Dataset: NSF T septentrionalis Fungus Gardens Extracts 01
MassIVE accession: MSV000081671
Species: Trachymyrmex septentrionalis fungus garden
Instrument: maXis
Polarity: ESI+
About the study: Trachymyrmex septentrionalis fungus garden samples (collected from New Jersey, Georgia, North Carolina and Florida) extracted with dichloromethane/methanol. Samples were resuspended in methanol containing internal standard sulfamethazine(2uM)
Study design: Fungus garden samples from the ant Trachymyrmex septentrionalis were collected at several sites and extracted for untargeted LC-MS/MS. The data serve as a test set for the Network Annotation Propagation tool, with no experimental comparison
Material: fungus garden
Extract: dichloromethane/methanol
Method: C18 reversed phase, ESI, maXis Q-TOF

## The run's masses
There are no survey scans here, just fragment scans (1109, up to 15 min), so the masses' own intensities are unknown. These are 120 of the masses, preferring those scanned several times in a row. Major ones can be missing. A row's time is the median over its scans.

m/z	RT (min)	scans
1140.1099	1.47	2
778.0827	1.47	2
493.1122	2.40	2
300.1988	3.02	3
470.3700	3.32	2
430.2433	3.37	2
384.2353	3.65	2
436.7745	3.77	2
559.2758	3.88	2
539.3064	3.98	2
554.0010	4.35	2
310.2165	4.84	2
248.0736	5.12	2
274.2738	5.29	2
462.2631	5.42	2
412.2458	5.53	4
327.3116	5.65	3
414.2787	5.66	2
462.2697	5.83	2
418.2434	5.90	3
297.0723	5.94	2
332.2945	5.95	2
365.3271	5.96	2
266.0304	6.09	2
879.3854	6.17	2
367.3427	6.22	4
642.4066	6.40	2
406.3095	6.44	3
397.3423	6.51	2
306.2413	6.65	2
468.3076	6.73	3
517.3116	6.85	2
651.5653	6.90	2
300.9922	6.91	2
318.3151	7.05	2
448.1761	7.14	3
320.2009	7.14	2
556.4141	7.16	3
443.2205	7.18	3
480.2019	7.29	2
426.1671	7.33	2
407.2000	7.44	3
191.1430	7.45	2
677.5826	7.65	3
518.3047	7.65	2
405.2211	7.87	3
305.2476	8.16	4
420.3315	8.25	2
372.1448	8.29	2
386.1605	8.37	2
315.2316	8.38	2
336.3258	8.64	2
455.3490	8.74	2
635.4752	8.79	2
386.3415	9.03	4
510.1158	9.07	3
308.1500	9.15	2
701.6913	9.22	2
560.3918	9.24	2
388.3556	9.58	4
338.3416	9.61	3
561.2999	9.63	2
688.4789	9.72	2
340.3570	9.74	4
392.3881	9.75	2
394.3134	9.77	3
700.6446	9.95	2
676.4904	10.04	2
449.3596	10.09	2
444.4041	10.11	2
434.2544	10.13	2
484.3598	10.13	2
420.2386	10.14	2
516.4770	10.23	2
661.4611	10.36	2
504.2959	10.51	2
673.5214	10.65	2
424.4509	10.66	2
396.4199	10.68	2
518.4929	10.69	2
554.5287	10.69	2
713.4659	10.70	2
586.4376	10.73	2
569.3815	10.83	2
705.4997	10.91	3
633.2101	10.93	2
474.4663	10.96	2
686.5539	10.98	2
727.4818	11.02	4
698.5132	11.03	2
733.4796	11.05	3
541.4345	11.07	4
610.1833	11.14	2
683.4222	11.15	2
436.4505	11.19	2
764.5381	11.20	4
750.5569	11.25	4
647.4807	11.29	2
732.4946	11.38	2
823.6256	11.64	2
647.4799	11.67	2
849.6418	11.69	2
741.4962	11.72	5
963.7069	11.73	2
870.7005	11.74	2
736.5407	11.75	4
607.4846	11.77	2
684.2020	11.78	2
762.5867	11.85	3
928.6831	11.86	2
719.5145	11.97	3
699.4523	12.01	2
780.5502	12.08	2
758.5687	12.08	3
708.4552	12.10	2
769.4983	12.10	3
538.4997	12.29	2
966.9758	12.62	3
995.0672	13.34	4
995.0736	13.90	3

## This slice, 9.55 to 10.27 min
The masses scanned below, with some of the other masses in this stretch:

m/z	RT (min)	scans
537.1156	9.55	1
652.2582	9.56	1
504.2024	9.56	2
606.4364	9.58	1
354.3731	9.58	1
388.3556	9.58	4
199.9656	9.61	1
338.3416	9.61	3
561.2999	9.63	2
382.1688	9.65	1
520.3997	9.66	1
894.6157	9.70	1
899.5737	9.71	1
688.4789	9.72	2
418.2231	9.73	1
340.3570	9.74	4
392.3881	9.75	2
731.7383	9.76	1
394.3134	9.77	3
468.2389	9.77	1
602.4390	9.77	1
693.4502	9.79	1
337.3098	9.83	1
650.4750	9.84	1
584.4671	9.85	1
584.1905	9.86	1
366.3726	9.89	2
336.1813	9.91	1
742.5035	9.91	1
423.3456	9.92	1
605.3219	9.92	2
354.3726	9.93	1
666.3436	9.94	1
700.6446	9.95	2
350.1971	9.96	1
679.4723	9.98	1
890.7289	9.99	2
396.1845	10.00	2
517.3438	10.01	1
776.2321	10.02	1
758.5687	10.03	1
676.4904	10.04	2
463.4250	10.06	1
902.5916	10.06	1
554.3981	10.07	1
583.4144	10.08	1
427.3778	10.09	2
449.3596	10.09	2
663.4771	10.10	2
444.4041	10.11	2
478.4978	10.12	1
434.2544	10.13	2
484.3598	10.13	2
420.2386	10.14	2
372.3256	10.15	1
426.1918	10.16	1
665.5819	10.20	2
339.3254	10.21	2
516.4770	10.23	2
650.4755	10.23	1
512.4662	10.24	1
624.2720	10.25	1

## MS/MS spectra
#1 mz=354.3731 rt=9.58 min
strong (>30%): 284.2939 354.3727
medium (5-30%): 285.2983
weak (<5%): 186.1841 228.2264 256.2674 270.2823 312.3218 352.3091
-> C23H48NO+; most likely C23H47NO as [M+H]+. No structure assigned. This scan alone may not settle the call.
Annotated peaks: 354.3727 = precursor; 284.2939 = C18H38NO+ (C5H10 lost)

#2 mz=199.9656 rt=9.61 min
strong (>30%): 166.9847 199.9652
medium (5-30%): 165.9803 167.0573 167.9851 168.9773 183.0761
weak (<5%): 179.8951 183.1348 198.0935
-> C7H6NS3+; most likely C7H5NS3 as [M+H]+. No structure assigned. This scan alone may not settle the call.
Annotated peaks: 199.9652 = precursor; 166.9847 = C7H5NS2+•
Chance of each structure for C7H5NS3 [M+H]+: 21% 2-(disulfanyl)-1,3-benzothiazole, SSc1nc2ccccc2s1; 79% something else

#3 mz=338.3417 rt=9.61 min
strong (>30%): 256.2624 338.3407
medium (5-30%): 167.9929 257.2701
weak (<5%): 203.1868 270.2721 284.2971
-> C22H44NO+; most likely C22H43NO as [M+H]+. No structure assigned.
Annotated peaks: 338.3407 = precursor; 256.2624 = C16H34NO+ (C6H10 lost)
Chance of each structure for C22H43NO [M+H]+: 34% N-cyclohexylhexadecanamide, CCCCCCCCCCCCCCCC(=O)NC1CCCCC1; 66% something else

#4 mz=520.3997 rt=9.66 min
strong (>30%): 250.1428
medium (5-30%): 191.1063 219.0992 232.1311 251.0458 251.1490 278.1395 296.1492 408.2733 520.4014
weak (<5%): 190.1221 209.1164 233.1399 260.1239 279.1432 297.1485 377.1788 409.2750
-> Tentative composition C31H54NO5+. This scan alone may not settle the call.
Annotated peaks: 520.4014 = precursor; 408.2733 = C23H38NO5+; 296.1492 = C15H22NO5+; 278.1395 = C15H20NO4+; 250.1428 = C14H20NO3+; 209.1164 = C12H17O3+; 191.1063 = C12H15O2+

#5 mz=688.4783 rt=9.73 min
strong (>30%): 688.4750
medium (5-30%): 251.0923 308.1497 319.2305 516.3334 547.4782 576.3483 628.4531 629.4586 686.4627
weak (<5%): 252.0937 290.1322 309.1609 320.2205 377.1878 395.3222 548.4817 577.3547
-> Tentative composition C38H67NNaO8+. This scan alone may not settle the call.
Annotated peaks: 688.4750 = precursor; 628.4531 = C36H63NNaO6+ (C2H4O2 lost); 576.3483 = C30H51NNaO8+; 548.4817 = C36H63NNaO+; 319.2305 = C23H29N+•; 308.1497 = C16H22NO5+; 251.0923 = C13H15O5+

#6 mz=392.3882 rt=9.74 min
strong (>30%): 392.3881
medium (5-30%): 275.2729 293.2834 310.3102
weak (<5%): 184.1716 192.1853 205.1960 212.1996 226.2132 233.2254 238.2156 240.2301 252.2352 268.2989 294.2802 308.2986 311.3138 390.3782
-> C26H50NO+; most likely C26H49NO as [M+H]+. No structure assigned.
Annotated peaks: 392.3881 = precursor; 310.3102 = C20H40NO+ (C6H10 lost); 294.2802 = C19H36NO+ (C7H14 lost); 293.2834 = C20H37O+ (C6H13N lost); 275.2729 = C20H35+; 268.2989 = C18H38N+; 238.2156 = C15H28NO+; 233.2254 = C17H29+

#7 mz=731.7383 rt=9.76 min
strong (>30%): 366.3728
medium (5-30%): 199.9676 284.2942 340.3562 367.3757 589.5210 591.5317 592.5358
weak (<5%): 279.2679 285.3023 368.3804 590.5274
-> Tentative composition C48H95N2O2+.
Annotated peaks: 366.3728 = C24H48NO+; 340.3562 = C22H46NO+; 284.2942 = C18H38NO+

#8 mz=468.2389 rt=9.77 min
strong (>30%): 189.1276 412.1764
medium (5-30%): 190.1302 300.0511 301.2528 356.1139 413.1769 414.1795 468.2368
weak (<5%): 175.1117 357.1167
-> Tentative composition C27H34NO6+. This scan alone may not settle the call.
Annotated peaks: 468.2368 = precursor; 412.1764 = C23H26NO6+ (C4H8 lost); 356.1139 = C19H18NO6+; 300.0511 = C15H10NO6+; 189.1276 = C13H17O+

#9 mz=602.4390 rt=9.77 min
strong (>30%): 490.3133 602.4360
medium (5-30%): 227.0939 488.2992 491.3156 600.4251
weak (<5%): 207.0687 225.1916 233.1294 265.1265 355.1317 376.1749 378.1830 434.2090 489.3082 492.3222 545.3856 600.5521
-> Tentative composition C34H61NNaO6+. This scan alone may not settle the call.
Annotated peaks: 602.4360 = precursor; 490.3133 = C26H45NNaO6+; 488.2992 = C26H43NNaO6+; 227.0939 = C14H13NO2+•

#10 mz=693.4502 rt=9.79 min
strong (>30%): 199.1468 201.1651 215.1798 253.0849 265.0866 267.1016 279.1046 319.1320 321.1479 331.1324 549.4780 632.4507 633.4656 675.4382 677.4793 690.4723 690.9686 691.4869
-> Mass differences fit H2O to 675.4382.

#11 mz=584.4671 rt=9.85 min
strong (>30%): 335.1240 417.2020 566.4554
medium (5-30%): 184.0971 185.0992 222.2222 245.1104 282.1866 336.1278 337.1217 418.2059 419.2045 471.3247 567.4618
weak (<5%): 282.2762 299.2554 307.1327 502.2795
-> Tentative composition C37H62NO4+. Much of the strong signal is not assigned to this ion.

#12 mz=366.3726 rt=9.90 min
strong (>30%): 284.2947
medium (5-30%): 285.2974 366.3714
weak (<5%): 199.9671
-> Tentatively N-cyclohexyloctadecanamide, CCCCCCCCCCCCCCCCCC(=O)NC1CCCCC1 or a related isomer (C24H47NO, [M+H]+).
Annotated peaks: 366.3714 = precursor; 284.2947 = C18H38NO+ (C6H10 lost)

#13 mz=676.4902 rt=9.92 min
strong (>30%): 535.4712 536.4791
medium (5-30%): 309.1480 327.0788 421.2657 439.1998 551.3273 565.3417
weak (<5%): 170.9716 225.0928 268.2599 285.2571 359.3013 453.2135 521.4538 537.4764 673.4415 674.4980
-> Level 3: PE 31:1 | C36H70NO8P | [M+H]+.
Annotated peaks: 536.4791 = C30H67NO4P+; 535.4712 = C34H63O4+; 309.1480 = C20H21O3+

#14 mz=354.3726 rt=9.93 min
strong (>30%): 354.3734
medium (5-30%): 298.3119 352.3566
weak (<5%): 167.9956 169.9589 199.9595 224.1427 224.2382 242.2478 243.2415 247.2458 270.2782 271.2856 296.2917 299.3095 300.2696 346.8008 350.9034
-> Tentative composition C23H48NO+. This scan alone may not settle the call.

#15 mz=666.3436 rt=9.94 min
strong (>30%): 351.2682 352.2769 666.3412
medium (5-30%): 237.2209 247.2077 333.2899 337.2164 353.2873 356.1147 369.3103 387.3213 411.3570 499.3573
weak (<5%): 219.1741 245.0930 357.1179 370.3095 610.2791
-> Tentative formulas, best first: C29H52N3O14+, score 0.14.

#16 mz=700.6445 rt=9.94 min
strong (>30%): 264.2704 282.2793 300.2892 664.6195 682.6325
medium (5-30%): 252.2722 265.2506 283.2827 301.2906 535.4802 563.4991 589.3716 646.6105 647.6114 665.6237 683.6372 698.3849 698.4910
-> The ion is C42H86NO6+. This scan alone may not settle the call.

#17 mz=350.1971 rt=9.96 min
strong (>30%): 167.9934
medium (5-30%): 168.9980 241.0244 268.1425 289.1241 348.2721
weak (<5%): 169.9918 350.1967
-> C20H32NS2+; most likely C20H31NS2 as [M+H]+. No structure assigned.
Annotated peaks: 350.1967 = precursor; 167.9934 = C7H6NS2+

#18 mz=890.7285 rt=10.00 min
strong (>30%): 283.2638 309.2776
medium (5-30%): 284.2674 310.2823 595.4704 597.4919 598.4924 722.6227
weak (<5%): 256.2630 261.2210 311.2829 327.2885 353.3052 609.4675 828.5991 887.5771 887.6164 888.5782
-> Tentative composition C50H100NO11+.
Annotated peaks: 353.3052 = C22H41O3+; 309.2776 = C20H37O2+; 283.2638 = C18H35O2+
Chance of each structure for C50H96O11 [M+NH4]+: 20% CCCCCCCCC=CCCCCCCCC(=O)OCCOCCOCCOCCOCCOCCOCCOCCOC(=O)CCCCCCCCCCCCCCC (in silico); 80% something else

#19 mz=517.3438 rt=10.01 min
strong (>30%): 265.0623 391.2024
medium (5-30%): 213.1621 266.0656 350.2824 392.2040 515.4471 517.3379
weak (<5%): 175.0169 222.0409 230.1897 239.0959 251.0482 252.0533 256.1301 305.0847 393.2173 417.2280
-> C31H50O4P+; most likely C31H49O4P as [M+H]+. No structure assigned. This scan alone may not settle the call.
Annotated peaks: 517.3379 = precursor; 391.2024 = C22H32O4P+; 265.0623 = C13H14O4P+
Chance of each structure for C31H49O4P [M+H]+: 11% CC(C)OP(=O)(Oc1ccc(C(C)(C)C)cc1C(C)(C)C)Oc1ccc(C(C)(C)C)cc1C(C)(C)C (in silico); 5% CCCOP(=O)(Oc1ccc(C(C)(C)C)cc1C(C)(C)C)Oc1ccc(C(C)(C)C)cc1C(C)(C)C (in silico); 84% something else

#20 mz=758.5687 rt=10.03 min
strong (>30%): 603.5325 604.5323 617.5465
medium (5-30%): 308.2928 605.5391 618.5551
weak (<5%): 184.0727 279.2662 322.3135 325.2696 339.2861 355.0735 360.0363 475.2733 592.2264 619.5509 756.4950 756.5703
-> [M+H]+ of PE 37:2, C42H80NO8P (rule-based lipid annotation). Only the total of carbons and double bonds is known.
Annotated peaks: 618.5551 = C36H77NO4P+; 603.5325 = C39H71O4+

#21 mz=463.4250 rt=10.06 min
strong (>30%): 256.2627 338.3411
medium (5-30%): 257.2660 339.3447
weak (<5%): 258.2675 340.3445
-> Tentative composition C29H55N2O2+.
Annotated peaks: 338.3411 = C22H44NO+; 256.2627 = C16H34NO+
Chance of each structure for C29H54N2O2 [M+H]+: 31% N-cyclohexyl-N-(cyclohexylcarbamoyl)hexadecanamide, CCCCCCCCCCCCCCCC(=O)N(C(=O)NC1CCCCC1)C1CCCCC1; 69% something else

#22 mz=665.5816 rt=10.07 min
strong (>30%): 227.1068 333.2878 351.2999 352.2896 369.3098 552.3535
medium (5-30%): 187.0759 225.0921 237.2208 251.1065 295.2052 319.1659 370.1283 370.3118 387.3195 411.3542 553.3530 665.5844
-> Tentative composition C40H77N2O5+.
Annotated peaks: 665.5844 = precursor; 387.3195 = C21H43N2O4+; 369.3098 = C21H41N2O3+; 351.2999 = C21H39N2O2+; 295.2052 = C21H27O+; 237.2208 = C16H29O+; 227.1068 = C15H15O2+; 187.0759 = C12H11O2+
Chance of each structure for C40H76N2O5 [M+H]+: 7% CCCCCCCCCC=CCCCCCCCC(=O)OC(CCCCCCCC)CCCCCCC(=O)NC(CCCN)C(=O)O; 6% CCCCCCCCCCCCCC(CC(=O)NC(CCCN)C(=O)O)OC(=O)CCCCCCCCCC1CC1CCCCCC; 87% something else

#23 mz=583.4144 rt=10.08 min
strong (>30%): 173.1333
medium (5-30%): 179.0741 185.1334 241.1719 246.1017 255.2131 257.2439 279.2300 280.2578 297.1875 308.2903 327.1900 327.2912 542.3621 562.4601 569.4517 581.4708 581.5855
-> Tentative composition C40H55O3+. This scan alone may not settle the call.

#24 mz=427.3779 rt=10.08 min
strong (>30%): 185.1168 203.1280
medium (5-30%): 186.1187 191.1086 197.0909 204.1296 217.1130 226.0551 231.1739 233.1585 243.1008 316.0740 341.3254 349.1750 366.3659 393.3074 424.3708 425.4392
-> C26H51O4+; most likely C26H50O4 as [M+H]+. No structure assigned.
Annotated peaks: 231.1739 = C16H23O+; 203.1280 = C10H19O4+; 185.1168 = C10H17O3+
Chance of each structure for C26H50O4 [M+H]+: 31% Dioctyl sebacate, CCCCCCCCOC(=O)CCCCCCCCC(=O)OCCCCCCCC; 3% 10-O-octan-2-yl 1-O-octyl decanedioate, CCCCCCCCOC(=O)CCCCCCCCC(=O)OC(C)CCCCCC; 66% something else

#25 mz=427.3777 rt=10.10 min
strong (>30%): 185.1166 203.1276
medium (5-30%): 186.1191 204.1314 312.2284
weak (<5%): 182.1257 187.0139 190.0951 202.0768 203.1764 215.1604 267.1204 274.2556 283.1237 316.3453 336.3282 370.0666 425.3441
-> C26H51O4+; most likely C26H50O4 as [M+H]+. No structure assigned. Class: Fatty Acyls.
Annotated peaks: 203.1276 = C10H19O4+; 185.1166 = C10H17O3+
Chance of each structure for C26H50O4 [M+H]+: 46% Dioctyl sebacate, CCCCCCCCOC(=O)CCCCCCCCC(=O)OCCCCCCCC; 5% bis (2ethylhexyl) sebacate, CCCCC(CC)COC(=O)CCCCCCCCC(=O)OCC(CC)CCCC; 49% something else

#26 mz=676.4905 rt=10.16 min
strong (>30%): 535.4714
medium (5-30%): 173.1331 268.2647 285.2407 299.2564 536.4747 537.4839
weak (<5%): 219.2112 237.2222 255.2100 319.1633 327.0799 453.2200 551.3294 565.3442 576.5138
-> Fragments are those of a phosphatidylethanolamine. Mass fits PE 31:1, C36H70NO8P, as [M+H]+.
Annotated peaks: 535.4714 = C34H63O4+; 299.2564 = C18H35O3+; 173.1331 = C13H17+

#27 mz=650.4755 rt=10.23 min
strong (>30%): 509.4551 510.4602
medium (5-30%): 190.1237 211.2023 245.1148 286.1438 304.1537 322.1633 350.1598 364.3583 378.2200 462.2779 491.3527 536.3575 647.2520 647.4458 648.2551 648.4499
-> phosphatidylethanolamine; PE 29:0; C34H68NO8P; [M+H]+.
Annotated peaks: 509.4551 = C32H61O4+; 364.3583 = C24H46NO+; 322.1633 = C17H24NO5+; 304.1537 = C17H22NO4+; 286.1438 = C17H20NO3+; 245.1148 = C8H22O6P+

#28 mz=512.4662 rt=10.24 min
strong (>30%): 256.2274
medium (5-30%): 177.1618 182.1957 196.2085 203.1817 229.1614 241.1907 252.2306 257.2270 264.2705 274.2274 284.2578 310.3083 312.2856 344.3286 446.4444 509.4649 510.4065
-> The ion is C31H62NO4+.
Annotated peaks: 284.2578 = C17H34NO2+; 257.2270 = C19H29+; 256.2274 = C15H30NO2+

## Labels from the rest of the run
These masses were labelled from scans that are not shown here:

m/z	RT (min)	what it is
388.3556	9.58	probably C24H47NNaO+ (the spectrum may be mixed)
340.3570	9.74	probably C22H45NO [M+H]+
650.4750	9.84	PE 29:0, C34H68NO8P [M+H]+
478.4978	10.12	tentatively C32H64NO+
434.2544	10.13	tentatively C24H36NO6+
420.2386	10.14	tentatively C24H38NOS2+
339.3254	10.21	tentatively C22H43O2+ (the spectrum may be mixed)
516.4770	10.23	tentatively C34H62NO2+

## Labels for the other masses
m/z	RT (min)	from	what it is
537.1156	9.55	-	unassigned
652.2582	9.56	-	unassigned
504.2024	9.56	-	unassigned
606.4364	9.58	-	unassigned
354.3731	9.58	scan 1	probably C23H47NO [M+H]+
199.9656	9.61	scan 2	probably C7H5NS3 [M+H]+
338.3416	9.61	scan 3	probably C22H43NO [M+H]+
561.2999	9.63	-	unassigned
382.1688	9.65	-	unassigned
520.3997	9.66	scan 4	tentatively C31H54NO5+
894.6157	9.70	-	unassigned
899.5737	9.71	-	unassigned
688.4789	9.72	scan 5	tentatively C38H67NNaO8+
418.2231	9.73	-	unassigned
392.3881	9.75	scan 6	probably C26H49NO [M+H]+
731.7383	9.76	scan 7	tentatively C48H95N2O2+
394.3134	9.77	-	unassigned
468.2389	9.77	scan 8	tentatively C27H34NO6+
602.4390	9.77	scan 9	tentatively C34H61NNaO6+
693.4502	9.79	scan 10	unassigned
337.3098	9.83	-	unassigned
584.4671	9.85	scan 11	tentatively C37H62NO4+ (the spectrum may be mixed)
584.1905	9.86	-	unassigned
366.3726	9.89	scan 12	tentatively N-cyclohexyloctadecanamide or an isomer, C24H47NO [M+H]+, usually a lab contaminant
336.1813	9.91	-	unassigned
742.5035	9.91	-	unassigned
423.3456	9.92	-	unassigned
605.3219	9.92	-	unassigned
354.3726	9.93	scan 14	tentatively C23H48NO+
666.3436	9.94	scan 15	unassigned
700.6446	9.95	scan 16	probably C42H86NO6+
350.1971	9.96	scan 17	probably C20H31NS2 [M+H]+
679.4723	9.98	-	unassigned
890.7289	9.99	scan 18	tentatively C50H100NO11+
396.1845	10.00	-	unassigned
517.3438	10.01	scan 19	probably C31H49O4P [M+H]+
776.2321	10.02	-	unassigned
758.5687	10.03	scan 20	PE 37:2, C42H80NO8P [M+H]+
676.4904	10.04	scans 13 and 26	PE 31:1, C36H70NO8P [M+H]+
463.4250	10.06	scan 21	tentatively C29H55N2O2+
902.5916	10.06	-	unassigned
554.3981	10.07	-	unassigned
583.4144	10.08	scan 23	tentatively C40H55O3+
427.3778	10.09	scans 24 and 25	probably C26H50O4 [M+H]+
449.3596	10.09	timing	probably [M+Na]+ of the molecule that gives 427.3778 (C26H50O4)
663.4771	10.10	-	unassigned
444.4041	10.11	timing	probably [M+NH4]+ of the molecule that gives 427.3778 (C26H50O4)
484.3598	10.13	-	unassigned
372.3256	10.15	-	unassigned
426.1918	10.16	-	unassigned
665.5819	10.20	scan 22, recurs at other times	tentatively C40H77N2O5+ (perhaps background, or a peak's tail)
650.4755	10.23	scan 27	PE 29:0, C34H68NO8P [M+H]+
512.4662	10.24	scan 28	C31H62NO4+
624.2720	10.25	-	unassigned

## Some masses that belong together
- At 10.09 min, 3 masses probably come from one molecule, C26H50O4: 427.3778 [M+H]+, 449.3596 [M+Na]+ and 444.4041 [M+NH4]+.